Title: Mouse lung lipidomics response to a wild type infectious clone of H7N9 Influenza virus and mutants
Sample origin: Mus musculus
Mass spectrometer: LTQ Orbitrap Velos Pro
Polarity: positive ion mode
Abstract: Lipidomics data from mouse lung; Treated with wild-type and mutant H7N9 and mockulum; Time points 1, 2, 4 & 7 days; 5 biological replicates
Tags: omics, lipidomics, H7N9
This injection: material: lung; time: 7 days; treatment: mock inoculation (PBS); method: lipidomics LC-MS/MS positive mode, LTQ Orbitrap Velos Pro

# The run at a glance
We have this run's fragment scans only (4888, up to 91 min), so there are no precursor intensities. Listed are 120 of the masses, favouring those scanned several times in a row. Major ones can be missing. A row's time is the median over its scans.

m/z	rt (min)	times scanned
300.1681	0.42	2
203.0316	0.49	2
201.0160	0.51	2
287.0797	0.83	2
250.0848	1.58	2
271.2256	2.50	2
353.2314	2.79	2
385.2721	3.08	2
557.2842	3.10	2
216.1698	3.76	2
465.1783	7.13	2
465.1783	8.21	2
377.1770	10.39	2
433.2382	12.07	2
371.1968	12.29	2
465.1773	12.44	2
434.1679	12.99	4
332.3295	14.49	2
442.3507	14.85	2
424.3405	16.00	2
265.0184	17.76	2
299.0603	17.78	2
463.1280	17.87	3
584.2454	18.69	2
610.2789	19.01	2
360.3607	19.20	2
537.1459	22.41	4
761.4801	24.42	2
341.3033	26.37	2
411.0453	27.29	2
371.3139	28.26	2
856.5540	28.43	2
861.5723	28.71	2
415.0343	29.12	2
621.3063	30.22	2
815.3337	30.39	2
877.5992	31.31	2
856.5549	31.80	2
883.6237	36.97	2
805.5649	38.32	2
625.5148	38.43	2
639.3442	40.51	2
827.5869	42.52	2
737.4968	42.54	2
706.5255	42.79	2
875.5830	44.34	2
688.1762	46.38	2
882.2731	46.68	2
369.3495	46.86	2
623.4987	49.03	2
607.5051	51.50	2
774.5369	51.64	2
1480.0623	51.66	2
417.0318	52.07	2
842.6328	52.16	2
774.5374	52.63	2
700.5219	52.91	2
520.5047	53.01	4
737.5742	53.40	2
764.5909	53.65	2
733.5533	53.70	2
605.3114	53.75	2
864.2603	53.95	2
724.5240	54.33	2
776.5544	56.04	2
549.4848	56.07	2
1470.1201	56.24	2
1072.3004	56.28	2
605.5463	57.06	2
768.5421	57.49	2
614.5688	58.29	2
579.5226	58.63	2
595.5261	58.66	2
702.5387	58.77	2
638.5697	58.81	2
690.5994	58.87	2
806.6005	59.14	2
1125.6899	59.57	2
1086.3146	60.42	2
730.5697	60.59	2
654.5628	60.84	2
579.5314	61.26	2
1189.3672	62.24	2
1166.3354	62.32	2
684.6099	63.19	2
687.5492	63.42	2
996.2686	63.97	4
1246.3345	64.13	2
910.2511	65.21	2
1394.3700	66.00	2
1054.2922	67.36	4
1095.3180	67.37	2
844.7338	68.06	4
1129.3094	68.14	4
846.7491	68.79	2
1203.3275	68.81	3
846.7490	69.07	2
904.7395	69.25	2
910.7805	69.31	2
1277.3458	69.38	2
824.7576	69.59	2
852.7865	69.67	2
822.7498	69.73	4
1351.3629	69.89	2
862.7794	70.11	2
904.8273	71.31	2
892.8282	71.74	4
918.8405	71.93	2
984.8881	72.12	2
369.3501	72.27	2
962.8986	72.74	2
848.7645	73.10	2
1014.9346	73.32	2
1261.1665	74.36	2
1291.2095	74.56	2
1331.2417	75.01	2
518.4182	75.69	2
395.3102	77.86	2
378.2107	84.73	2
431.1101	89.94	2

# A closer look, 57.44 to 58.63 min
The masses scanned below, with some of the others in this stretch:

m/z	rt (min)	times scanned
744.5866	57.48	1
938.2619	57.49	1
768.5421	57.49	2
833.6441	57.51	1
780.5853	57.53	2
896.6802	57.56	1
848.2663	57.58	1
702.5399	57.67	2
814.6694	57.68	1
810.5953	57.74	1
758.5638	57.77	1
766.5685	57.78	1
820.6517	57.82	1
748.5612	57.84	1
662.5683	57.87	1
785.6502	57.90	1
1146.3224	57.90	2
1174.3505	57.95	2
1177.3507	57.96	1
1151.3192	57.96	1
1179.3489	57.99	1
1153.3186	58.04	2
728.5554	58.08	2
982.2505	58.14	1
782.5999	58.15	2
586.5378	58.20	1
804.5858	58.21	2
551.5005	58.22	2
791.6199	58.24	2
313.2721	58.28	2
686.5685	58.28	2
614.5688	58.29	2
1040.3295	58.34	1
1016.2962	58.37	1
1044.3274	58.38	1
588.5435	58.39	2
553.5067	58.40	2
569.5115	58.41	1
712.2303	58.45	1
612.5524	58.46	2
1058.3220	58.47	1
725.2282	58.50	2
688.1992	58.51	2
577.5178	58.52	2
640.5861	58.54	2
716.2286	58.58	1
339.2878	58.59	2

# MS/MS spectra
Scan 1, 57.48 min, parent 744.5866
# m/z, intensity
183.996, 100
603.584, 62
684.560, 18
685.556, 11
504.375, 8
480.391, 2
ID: Tentative composition C42H83NO7P+. This scan alone may not settle the call.

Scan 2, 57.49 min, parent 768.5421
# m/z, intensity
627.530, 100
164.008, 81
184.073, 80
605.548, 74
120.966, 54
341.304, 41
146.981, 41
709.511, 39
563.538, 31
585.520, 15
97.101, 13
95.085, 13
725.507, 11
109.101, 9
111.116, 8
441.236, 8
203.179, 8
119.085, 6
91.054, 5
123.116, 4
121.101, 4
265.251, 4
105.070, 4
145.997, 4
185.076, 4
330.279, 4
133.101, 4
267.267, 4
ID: Low-mass fragments fit 119.085 C9H11+, 111.116 C8H15+, 109.101 C8H13+, 97.101 C7H13+, 95.085 C7H11+.

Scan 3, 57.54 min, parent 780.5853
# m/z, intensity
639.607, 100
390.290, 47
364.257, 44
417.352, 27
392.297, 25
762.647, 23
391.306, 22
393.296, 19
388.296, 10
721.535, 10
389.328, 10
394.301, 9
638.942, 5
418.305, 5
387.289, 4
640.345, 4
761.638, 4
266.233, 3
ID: The ion is C45H83NO7P+. This scan alone may not settle the call.
Peaks: 387.289 C25H39O3+; 388.296 C21H43NO3P+; 389.328 C25H43NO2+•; 391.306 C24H41NO3+•; 417.352 C31H45+; 418.305 C22H45NO4P+; 639.607 C44H79O2+; 721.535 C42H76NO6P+•

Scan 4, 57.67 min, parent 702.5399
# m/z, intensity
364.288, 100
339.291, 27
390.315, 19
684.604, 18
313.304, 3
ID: The ion is C39H77NO7P+. This scan alone may not settle the call.
Peaks: 339.291 C24H37N+•

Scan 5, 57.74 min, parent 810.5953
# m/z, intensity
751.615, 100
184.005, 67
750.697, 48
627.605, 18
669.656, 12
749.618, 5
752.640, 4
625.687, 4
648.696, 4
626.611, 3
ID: Tentative composition C46H85NO8P+. This scan alone may not settle the call. Much of the strong signal is not assigned to this ion.

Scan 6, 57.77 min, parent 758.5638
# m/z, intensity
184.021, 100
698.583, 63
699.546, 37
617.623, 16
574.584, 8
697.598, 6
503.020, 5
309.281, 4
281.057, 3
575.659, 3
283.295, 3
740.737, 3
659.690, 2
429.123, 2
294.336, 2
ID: Tentative composition C42H81NO8P+. This scan alone may not settle the call.

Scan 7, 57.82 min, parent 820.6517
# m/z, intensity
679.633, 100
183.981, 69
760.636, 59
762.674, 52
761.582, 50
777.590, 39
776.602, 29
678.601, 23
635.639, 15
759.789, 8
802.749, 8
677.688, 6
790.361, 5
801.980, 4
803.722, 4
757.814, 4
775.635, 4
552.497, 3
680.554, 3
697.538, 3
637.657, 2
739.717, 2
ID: Losses from the precursor: C3H9N to 761.582, C2H8NO4P to 679.633.

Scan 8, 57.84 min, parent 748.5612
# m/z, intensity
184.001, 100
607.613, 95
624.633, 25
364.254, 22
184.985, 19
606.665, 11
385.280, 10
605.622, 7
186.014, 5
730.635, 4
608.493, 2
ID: Tentative composition C44H79NO6P+. Another ion of the same compound would help confirm this. Much of the strong signal is not assigned to this ion.

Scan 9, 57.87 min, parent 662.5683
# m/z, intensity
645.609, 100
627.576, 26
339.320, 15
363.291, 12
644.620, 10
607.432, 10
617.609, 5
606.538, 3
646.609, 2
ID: Tentative composition C41H76NO5+. Much of the strong signal is not assigned to this ion.

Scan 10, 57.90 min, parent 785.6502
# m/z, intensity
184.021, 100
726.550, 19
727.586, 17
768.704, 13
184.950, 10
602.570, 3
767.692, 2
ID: Tentative composition C45H90N2O6P+. This scan alone may not settle the call. Much of the strong signal is not assigned to this ion.

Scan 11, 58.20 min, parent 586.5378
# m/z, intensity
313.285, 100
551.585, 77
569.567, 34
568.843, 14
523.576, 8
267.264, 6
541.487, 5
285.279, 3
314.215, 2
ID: Tentative composition C35H72NO5+. This scan alone may not settle the call. Much of the strong signal is not assigned to this ion.

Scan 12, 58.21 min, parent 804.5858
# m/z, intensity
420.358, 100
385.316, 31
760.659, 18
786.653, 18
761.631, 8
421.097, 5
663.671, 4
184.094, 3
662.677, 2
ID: The ion is C47H83NO7P+. This scan alone may not settle the call.
Peaks: 420.358 C23H51NO3P+

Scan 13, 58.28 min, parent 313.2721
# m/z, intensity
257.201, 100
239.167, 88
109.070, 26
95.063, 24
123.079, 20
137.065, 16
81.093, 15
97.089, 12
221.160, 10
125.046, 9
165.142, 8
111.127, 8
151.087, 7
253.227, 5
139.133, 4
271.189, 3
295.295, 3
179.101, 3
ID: Tentative composition C19H37O3+. This scan alone may not settle the call. Much of the strong signal is not assigned to this ion.

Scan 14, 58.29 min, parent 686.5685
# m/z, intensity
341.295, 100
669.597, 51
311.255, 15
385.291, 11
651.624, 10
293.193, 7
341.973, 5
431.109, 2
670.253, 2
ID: Tentative composition C43H76NO5+. This scan alone may not settle the call.

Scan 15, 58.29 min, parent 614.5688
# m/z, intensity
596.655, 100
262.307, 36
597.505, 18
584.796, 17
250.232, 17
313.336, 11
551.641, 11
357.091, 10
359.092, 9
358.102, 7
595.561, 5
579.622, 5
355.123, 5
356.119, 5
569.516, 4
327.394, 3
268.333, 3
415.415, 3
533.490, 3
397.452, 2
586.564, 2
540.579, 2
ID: Tentative composition C37H76NO5+. This scan alone may not settle the call. Much of the strong signal is not assigned to this ion.

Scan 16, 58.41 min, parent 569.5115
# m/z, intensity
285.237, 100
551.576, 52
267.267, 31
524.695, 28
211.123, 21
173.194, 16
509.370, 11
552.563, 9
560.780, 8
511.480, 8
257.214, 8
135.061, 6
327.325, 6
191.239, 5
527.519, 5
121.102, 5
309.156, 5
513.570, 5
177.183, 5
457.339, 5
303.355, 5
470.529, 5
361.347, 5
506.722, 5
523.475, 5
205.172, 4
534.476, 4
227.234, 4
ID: Tentative composition C35H69O5+. Much of the strong signal is not assigned to this ion.

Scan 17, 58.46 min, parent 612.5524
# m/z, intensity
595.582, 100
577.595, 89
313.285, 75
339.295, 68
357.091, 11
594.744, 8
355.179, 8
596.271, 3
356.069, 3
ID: Tentative composition C37H74NO5+. Much of the strong signal is not assigned to this ion.

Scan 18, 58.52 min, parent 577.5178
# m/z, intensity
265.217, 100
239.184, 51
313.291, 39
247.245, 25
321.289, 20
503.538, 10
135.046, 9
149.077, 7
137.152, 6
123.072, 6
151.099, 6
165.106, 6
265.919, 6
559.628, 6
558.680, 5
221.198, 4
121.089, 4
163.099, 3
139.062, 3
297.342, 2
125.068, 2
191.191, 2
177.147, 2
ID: The ion is C37H69O4+. This scan alone may not settle the call.

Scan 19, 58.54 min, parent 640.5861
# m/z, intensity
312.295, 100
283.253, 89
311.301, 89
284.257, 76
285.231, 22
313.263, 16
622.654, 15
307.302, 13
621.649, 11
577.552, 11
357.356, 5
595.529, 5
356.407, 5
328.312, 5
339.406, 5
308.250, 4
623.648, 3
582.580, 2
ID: Tentative composition C39H78NO5+. This scan alone may not settle the call.

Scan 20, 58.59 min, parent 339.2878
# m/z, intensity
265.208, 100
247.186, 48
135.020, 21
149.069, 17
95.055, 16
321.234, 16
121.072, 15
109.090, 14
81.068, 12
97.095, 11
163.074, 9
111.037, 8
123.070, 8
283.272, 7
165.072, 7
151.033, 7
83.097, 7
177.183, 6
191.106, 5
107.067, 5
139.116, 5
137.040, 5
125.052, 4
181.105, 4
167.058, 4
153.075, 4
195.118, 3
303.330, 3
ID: The ion is C21H39O3+. This scan alone may not settle the call. Much of the strong signal is not assigned to this ion.

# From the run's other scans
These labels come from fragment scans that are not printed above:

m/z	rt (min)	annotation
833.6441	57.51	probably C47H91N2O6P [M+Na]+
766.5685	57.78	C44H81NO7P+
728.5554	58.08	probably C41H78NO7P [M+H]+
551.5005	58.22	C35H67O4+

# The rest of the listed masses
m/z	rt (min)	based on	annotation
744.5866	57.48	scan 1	tentatively C42H83NO7P+
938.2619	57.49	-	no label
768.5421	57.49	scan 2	no label
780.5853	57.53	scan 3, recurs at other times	probably C45H83NO7P+ (perhaps background, or a peak's tail)
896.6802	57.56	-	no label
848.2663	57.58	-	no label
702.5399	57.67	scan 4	probably C39H77NO7P+
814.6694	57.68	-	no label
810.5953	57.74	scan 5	tentatively C46H85NO8P+ (the spectrum may be mixed)
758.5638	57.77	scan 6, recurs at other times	tentatively C42H81NO8P+ (perhaps background, or a peak's tail)
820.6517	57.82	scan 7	no label
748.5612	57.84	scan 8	tentatively C44H79NO6P+ (the spectrum may be mixed)
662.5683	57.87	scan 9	tentatively C41H76NO5+ (the spectrum may be mixed)
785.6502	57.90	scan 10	tentatively C45H90N2O6P+ (the spectrum may be mixed)
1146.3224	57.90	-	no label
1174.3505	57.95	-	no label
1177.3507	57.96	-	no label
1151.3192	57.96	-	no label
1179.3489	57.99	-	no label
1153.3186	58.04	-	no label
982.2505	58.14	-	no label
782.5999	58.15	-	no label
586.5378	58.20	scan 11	tentatively C35H72NO5+ (the spectrum may be mixed)
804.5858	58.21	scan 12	probably C47H83NO7P+
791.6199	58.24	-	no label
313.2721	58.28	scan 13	tentatively C19H37O3+ (the spectrum may be mixed)
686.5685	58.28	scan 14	tentatively C43H76NO5+
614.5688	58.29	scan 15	tentatively C37H76NO5+ (the spectrum may be mixed)
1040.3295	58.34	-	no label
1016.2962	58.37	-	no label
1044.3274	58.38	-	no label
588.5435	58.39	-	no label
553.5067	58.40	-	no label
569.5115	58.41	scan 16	tentatively C35H69O5+ (the spectrum may be mixed)
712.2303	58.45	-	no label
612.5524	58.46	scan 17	tentatively C37H74NO5+ (the spectrum may be mixed)
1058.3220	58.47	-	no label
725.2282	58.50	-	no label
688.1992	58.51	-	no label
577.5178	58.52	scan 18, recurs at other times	probably C37H69O4+ (perhaps background, or a peak's tail)
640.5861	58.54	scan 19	tentatively C39H78NO5+
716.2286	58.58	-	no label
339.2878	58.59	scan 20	probably C21H39O3+ (the spectrum may be mixed)